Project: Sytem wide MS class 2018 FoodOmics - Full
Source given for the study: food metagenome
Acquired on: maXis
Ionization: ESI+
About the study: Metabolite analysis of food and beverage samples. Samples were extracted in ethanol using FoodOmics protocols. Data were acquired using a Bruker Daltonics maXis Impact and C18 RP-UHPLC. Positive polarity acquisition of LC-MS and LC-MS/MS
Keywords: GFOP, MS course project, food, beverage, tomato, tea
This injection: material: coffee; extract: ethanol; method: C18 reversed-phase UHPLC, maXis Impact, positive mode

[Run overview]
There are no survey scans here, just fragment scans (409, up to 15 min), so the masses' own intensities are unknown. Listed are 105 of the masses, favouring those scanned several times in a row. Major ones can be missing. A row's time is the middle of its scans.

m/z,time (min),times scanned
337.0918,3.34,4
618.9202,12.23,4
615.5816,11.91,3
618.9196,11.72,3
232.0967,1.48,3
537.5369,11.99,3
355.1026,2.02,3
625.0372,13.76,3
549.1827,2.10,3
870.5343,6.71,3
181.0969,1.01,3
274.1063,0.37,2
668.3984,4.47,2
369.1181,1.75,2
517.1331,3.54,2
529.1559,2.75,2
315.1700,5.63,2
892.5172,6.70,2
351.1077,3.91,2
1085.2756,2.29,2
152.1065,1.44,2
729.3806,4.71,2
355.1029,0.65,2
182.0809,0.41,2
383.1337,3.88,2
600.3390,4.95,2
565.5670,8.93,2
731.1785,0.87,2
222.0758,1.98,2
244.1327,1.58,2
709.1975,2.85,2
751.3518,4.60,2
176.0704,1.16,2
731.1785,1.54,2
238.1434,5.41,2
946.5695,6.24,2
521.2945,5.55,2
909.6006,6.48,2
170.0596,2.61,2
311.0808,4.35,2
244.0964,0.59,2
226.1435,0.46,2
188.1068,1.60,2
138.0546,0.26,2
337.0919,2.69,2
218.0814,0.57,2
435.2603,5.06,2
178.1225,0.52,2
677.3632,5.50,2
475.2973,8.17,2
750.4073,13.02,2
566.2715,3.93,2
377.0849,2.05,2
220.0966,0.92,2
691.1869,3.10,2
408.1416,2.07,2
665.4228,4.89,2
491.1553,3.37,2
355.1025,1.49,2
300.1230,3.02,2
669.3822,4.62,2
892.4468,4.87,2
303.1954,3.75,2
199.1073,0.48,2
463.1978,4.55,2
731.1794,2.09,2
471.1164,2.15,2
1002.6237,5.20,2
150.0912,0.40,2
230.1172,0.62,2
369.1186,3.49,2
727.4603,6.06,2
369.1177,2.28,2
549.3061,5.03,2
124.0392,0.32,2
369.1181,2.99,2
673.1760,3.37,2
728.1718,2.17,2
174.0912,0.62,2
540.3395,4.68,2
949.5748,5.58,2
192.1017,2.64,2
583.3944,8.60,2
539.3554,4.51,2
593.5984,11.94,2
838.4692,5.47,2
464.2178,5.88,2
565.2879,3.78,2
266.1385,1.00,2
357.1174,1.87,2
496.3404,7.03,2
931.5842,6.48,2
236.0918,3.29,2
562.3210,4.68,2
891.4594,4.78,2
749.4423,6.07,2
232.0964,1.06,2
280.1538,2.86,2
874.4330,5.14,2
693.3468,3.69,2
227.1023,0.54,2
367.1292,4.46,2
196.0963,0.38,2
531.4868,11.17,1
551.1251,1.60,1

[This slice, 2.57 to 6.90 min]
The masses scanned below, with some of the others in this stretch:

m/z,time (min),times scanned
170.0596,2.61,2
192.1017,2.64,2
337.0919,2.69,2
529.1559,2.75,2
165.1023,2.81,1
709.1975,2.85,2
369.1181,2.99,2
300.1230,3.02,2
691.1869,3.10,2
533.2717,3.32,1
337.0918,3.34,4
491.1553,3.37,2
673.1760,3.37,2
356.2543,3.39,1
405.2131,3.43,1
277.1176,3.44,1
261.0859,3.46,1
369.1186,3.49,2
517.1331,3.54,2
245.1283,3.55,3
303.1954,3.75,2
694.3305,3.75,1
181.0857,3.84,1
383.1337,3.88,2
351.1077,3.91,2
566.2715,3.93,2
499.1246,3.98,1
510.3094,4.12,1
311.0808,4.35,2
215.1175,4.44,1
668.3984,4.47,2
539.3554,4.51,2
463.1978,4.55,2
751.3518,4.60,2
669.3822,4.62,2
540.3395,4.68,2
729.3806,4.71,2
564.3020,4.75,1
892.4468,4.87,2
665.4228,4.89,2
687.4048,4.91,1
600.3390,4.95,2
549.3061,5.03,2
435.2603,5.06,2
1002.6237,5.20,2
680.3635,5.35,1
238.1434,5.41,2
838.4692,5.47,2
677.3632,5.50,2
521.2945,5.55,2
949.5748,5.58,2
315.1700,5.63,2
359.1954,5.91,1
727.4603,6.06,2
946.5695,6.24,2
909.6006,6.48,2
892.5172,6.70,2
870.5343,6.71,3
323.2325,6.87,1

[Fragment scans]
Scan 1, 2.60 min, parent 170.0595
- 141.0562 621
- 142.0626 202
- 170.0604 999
Ion C11H8NO+, likely [M+H]+ of C11H7NO; structure open. This scan alone may not settle the call. (p = 0.77).
Assigned peaks: m/z 141.0562 C10H7N+• | m/z 170.0604 C11H8NO+ precursor

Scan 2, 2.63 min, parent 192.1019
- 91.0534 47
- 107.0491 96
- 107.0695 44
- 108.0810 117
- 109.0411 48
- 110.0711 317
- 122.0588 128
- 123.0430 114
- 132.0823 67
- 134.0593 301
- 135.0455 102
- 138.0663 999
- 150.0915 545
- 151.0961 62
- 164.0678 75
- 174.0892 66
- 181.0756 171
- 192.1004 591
The ion is C11H14NO2+. This scan alone may not settle the call. (p = 0.97).
Assigned peaks: m/z 91.0534 C7H7+ | m/z 107.0491 C7H7O+ loss of C4H7NO | m/z 108.0810 C7H10N+ loss of C4H4O2 | m/z 123.0430 C7H7O2+ loss of C4H7N | m/z 134.0593 C8H8NO+ loss of C3H6O | m/z 138.0663 C8H10O2+• | m/z 150.0915 C9H12NO+ loss of C2H2O | m/z 192.1004 C11H14NO2+ precursor

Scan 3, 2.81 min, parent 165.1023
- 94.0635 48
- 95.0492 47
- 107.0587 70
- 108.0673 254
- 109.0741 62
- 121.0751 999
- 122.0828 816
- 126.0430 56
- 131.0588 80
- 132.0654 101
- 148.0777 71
Ion C9H13N2O+, likely [M+H]+ of C9H12N2O; structure open. (p = 0.95).
Assigned peaks: m/z 95.0492 C6H7O+ loss of C3H6N2 | m/z 108.0673 C6H8N2+• | m/z 121.0751 C7H9N2+ loss of C2H4O | m/z 122.0828 C7H10N2+•
Ranked candidates for C9H12N2O [M+H]+: 4-(2-methylpyrimidin-4-yl)butan-2-one, CC(=O)CCc1ccnc(C)n1: 0.30 | 4-(3-methylpyrazin-2-yl)butan-2-one, CC(=O)CCc1nccnc1C: 0.11 | none of these: 0.59

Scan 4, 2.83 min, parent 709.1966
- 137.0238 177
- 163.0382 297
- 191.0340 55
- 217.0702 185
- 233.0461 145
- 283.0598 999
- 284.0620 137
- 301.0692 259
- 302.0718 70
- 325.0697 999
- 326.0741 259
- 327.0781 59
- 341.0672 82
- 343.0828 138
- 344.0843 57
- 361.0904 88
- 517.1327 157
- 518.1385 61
Ion C32H37O18+, likely [M+H]+ of C32H36O18; structure open. (p = 0.84).
Assigned peaks: m/z 137.0238 C7H5O3+ | m/z 163.0382 C9H7O3+ | m/z 191.0340 C10H7O4+ | m/z 217.0702 C9H13O6+ | m/z 283.0598 C16H11O5+ | m/z 301.0692 C16H13O6+ | m/z 325.0697 C18H13O6+ | m/z 361.0904 C18H17O8+ | m/z 517.1327 C25H25O12+

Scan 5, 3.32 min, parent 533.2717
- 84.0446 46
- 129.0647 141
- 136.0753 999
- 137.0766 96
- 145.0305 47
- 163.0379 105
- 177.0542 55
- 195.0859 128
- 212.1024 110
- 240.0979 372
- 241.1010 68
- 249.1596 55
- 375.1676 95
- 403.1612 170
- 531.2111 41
Ion C25H37N6O7+, likely [M+H]+ of C25H36N6O7; structure open. (p = 0.95). Likely class: Polypeptides.
Assigned peaks: m/z 84.0446 C4H6NO+ | m/z 129.0647 C5H9N2O2+ | m/z 136.0753 C8H10NO+ | m/z 163.0379 C9H7O3+ | m/z 177.0542 C10H9O3+ | m/z 195.0859 C7H15O6+ | m/z 212.1024 C9H14N3O3+ | m/z 240.0979 C10H14N3O4+ | m/z 249.1596 C14H21N2O2+ | m/z 403.1612 C19H23N4O6+

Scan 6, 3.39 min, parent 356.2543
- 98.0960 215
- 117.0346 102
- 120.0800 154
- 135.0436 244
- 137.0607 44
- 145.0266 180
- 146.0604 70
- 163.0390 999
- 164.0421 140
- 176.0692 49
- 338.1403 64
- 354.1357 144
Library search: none. No confident formula. Small ions: 120.0800 C8H10N+, 98.0960 C6H12N+. Often a marker: 120.0800 (phenylalanine immonium); isomers are possible.

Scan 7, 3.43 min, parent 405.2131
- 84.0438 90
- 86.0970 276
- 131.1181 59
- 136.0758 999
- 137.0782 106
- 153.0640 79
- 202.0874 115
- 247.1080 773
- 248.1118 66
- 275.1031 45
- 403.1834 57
Ion C20H29N4O5+, likely [M+H]+ of C20H28N4O5; structure open. (p = 0.96).
Assigned peaks: m/z 84.0438 C4H6NO+ | m/z 86.0970 C5H12N+ | m/z 131.1181 C6H15N2O+ | m/z 136.0758 C8H10NO+ | m/z 247.1080 C13H15N2O3+ | m/z 275.1031 C14H15N2O4+

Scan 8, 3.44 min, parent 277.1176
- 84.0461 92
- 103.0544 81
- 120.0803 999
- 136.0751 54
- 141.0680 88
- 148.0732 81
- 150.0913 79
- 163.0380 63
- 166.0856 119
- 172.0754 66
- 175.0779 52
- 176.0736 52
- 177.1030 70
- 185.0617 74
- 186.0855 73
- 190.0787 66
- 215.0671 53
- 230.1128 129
Tentative composition C14H17N2O4+. (p = 0.90). Likely class: Carboxylic acids and derivatives.
Assigned peaks: m/z 103.0544 C8H7+ | m/z 120.0803 C8H10N+ | m/z 136.0751 C8H10NO+ | m/z 150.0913 C9H12NO+ | m/z 163.0380 C9H7O3+ | m/z 166.0856 C9H12NO2+ | m/z 172.0754 C11H10NO+

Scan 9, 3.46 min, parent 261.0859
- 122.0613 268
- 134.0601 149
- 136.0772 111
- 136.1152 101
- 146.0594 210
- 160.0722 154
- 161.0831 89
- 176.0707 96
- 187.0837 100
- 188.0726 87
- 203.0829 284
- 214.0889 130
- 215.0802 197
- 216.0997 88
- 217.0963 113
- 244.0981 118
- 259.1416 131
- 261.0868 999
Tentative composition C13H13N2O4+. This scan alone may not settle the call.

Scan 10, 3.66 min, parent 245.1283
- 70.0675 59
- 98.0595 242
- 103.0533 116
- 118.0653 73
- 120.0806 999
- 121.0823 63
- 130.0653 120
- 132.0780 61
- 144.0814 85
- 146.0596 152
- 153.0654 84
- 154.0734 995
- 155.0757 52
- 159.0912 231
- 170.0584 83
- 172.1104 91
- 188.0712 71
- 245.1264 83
The ion is C14H17N2O2+. (p = 1.00). Likely class: Carboxylic acids and derivatives.
Assigned peaks: m/z 98.0595 C5H8NO+ | m/z 103.0533 C8H7+ | m/z 118.0653 C8H8N+ | m/z 120.0806 C8H10N+ | m/z 130.0653 C9H8N+ | m/z 144.0814 C10H10N+ | m/z 146.0596 C9H8NO+ loss of C5H9NO | m/z 153.0654 C7H9N2O2+ loss of C7H8 | m/z 154.0734 C7H10N2O2+• | m/z 159.0912 C10H11N2+ loss of C4H6O2 | m/z 188.0712 C11H10NO2+ loss of C3H7N | m/z 245.1264 C14H17N2O2+ precursor

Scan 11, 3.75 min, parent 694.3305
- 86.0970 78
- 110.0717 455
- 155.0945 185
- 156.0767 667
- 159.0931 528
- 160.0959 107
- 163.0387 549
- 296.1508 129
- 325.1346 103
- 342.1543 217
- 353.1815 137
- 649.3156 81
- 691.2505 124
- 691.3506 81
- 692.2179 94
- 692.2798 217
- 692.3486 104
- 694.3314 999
Ion C33H44N9O8+, likely [M+H]+ of C33H43N9O8; structure open. (p = 0.92). Likely class: Polypeptides.
Assigned peaks: m/z 86.0970 C5H12N+ | m/z 110.0717 C5H8N3+ | m/z 156.0767 C6H10N3O2+ | m/z 163.0387 C9H7O3+ | m/z 296.1508 C16H18N5O+ | m/z 694.3314 C33H44N9O8+ precursor
Ranked candidates for C33H43N9O8 [M+H]+: CCC(C)C(NC(=O)C(CCC(N)=O)NC(=O)C1CCC(=O)N1)C(=O)NC(Cc1c[nH]c2ccccc12)C(=O)NC(Cc1cnc[nH]1)C(=O)O (in silico): 0.11 | CC(C)CC(NC(=O)C(CCC(N)=O)NC(=O)C1CCC(=O)N1)C(=O)NC(Cc1c[nH]c2ccccc12)C(=O)NC(Cc1cnc[nH]1)C(=O)O (in silico): 0.04 | none of these: 0.85

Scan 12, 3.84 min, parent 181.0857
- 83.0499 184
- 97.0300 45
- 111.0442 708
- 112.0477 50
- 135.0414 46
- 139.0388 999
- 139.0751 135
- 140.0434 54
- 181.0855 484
Ion C10H13O3+, likely [M+H]+ of C10H12O3; structure open. (p = 0.96).
Assigned peaks: m/z 83.0499 C5H7O+ loss of C5H6O2 | m/z 111.0442 C6H7O2+ loss of C4H6O | m/z 139.0388 C7H7O3+ loss of C3H6 | m/z 139.0751 C8H11O2+ loss of C2H2O | m/z 181.0855 C10H13O3+ precursor

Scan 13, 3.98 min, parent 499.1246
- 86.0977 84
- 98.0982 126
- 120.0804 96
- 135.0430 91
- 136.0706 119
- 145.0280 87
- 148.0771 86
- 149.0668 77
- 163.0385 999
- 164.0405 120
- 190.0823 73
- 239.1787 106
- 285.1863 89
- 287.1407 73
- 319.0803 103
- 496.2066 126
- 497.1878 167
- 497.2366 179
The ion is C25H23O11+. (p = 0.97). Likely class: Cinnamic acids and derivatives.
Assigned peaks: m/z 135.0430 C8H7O2+ | m/z 145.0280 C9H5O2+ | m/z 163.0385 C9H7O3+ | m/z 319.0803 C16H15O7+
Ranked candidates: Isochlorogenic acid A, O=C(C=Cc1ccc(O)c(O)c1)OC1CC(O)(C(=O)O)CC(OC(=O)C=Cc2ccc(O)c(O)c2)C1O as [M+H-H2O]+: 0.07 | 3,4-Dicaffeoyl-1,5-quinolactone, O=C(C=Cc1ccc(O)c(O)c1)OC1CC2(O)CC(OC2=O)C1OC(=O)C=Cc1ccc(O)c(O)c1 as [M+H]+: 0.06 | Cynarin, O=C(C=Cc1ccc(O)c(O)c1)OC1CC(OC(=O)C=Cc2ccc(O)c(O)c2)(C(=O)O)CC(O)C1O as [M+H-H2O]+: 0.04 | 3,4-di-O-caffeoylquinic acid, O=C(C=Cc1ccc(O)c(O)c1)OC1CC(O)(C(=O)O)CC(O)C1OC(=O)C=Cc1ccc(O)c(O)c1 as [M+H-H2O]+: 0.03 | none of these: 0.80

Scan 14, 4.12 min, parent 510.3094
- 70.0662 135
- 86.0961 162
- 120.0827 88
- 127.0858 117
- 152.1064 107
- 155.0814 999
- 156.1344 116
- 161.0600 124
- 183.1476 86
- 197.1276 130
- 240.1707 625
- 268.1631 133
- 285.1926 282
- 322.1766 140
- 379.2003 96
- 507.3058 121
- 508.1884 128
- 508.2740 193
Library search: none. No confident formula. Small ions: 155.0814 C7H11N2O2+, 86.0961 C5H12N+. Often a marker: 86.0961 (leucine or isoleucine immonium); isomers are possible.

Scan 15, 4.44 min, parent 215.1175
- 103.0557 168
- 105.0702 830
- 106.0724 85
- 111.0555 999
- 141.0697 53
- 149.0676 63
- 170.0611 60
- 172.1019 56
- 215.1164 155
Ion C13H15N2O+, likely [M+H]+ of C13H14N2O; structure open. (p = 0.95).
Assigned peaks: m/z 105.0702 C8H9+ | m/z 111.0555 C5H7N2O+ | m/z 141.0697 C11H9+ loss of C2H6N2O | m/z 215.1164 C13H15N2O+ precursor

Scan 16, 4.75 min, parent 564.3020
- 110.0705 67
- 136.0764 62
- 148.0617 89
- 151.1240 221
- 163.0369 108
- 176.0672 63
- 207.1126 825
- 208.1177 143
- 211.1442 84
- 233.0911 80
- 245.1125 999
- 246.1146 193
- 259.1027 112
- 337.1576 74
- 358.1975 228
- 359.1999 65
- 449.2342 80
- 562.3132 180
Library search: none. No confident formula. Small ions: 148.0617 C6H6N5+, 110.0705 C5H8N3+.

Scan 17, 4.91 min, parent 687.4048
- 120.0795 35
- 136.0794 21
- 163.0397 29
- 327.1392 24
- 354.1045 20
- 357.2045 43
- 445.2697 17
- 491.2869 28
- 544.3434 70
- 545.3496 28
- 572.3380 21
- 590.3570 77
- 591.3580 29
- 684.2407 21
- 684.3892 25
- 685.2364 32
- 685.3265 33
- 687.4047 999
Ion C33H56N6NaO8+, likely [M+Na]+ of C33H56N6O8; structure open. This ion alone may not settle the call. (p = 0.90).
Assigned peaks: m/z 163.0397 C10H6NNa+• | m/z 687.4047 C33H56N6NaO8+ precursor

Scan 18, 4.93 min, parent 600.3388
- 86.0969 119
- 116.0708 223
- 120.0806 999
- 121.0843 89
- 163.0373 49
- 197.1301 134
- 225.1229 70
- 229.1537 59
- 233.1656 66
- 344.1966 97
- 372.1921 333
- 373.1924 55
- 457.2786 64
Ion C31H46N5O7+, likely [M+H]+ of C31H45N5O7; structure open. (p = 0.99). Likely class: Polypeptides.
Assigned peaks: m/z 86.0969 C5H12N+ | m/z 116.0708 C5H10NO2+ | m/z 120.0806 C8H10N+ | m/z 225.1229 C11H17N2O3+ | m/z 229.1537 C11H21N2O3+ | m/z 344.1966 C19H26N3O3+ | m/z 457.2786 C25H37N4O4+
Ranked candidates for C31H45N5O7 [M+H]+: CCC(C)C(NC(=O)C(Cc1ccccc1)NC(=O)C(CC(C)C)NC(=O)C1CCC(=O)N1)C(=O)N1CCCC1C(=O)O (in silico): 0.09 | CCC(C)C(NC(=O)C1CCC(=O)N1)C(=O)NC(Cc1ccccc1)C(=O)NC(C(=O)N1CCCC1C(=O)O)C(C)CC (in silico): 0.07 | none of these: 0.84

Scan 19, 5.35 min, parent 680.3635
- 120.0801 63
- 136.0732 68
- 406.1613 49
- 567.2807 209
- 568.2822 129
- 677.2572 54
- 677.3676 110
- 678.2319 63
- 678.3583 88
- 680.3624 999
Tentative composition C34H51N5NaO8+. This ion alone may not settle the call.

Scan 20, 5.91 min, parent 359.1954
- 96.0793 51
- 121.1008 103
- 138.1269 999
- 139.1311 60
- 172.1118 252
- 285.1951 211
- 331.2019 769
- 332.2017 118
Ion C20H27N2O4+, likely [M+H]+ of C20H26N2O4; structure open. (p = 0.90).
Assigned peaks: m/z 121.1008 C9H13+ | m/z 138.1269 C9H16N+ | m/z 172.1118 C12H14N+ | m/z 285.1951 C18H25N2O+ loss of C2H2O3 | m/z 331.2019 C19H27N2O3+ loss of CO

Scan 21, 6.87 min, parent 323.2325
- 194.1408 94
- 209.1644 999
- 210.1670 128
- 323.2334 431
Tentative composition C18H31N2O3+. (p = 0.64).
Assigned peaks: m/z 209.1644 C12H21N2O+ | m/z 323.2334 C18H31N2O3+ precursor

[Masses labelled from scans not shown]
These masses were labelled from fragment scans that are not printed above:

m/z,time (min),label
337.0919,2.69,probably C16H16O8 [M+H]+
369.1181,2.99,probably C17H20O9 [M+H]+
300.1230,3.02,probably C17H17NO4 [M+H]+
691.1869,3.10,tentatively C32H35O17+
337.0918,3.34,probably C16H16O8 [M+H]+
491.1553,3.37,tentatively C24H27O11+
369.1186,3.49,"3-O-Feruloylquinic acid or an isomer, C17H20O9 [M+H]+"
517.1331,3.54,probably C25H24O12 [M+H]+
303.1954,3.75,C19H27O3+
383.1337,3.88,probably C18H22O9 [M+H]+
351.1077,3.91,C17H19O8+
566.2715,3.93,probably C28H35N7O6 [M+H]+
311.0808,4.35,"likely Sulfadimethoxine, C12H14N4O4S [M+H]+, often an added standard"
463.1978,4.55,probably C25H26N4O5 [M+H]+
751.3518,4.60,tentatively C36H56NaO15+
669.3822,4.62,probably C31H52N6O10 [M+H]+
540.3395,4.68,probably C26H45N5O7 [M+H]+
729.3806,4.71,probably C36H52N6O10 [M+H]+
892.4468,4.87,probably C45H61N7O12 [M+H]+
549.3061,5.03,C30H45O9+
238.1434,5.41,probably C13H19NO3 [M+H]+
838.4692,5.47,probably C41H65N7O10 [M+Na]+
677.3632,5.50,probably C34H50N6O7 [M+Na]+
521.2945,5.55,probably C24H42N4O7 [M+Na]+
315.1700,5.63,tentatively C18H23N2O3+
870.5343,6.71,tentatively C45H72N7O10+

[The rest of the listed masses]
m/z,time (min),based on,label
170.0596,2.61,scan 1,probably C11H7NO [M+H]+
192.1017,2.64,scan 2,probably C11H14NO2+
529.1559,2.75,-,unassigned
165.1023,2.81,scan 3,probably C9H12N2O [M+H]+
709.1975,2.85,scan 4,probably C32H36O18 [M+H]+
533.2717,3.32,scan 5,probably C25H36N6O7 [M+H]+
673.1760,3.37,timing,probably [2M+H]+ of the molecule that gives 337.0918 (C16H16O8)
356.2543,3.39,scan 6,unassigned
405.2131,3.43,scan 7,probably C20H28N4O5 [M+H]+
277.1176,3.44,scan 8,tentatively C14H17N2O4+
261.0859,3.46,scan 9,tentatively C13H13N2O4+
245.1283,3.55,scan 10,C14H17N2O2+
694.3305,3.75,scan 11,probably C33H43N9O8 [M+H]+
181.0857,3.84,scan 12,probably C10H12O3 [M+H]+
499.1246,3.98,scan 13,C25H23O11+
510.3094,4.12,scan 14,unassigned
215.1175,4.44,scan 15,probably C13H14N2O [M+H]+
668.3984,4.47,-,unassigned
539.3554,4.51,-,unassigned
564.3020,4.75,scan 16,unassigned
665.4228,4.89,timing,probably [M+H]+ of the molecule that gives 687.4048 (C33H56N6O8)
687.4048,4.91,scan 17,probably C33H56N6O8 [M+Na]+
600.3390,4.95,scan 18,probably C31H45N5O7 [M+H]+
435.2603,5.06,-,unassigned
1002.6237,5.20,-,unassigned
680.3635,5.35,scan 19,tentatively C34H51N5NaO8+
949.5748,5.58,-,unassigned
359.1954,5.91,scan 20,probably C20H26N2O4 [M+H]+
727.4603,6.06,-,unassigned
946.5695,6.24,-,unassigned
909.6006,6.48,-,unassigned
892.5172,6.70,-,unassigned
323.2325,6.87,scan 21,tentatively C18H31N2O3+

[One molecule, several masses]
- At 3.34 min, 2 masses probably come from one molecule, C16H16O8: 337.0918 [M+H]+ and 673.1760 [2M+H]+.
- At 4.91 min, 2 masses probably come from one molecule, C33H56N6O8: 687.4048 [M+Na]+ and 665.4228 [M+H]+.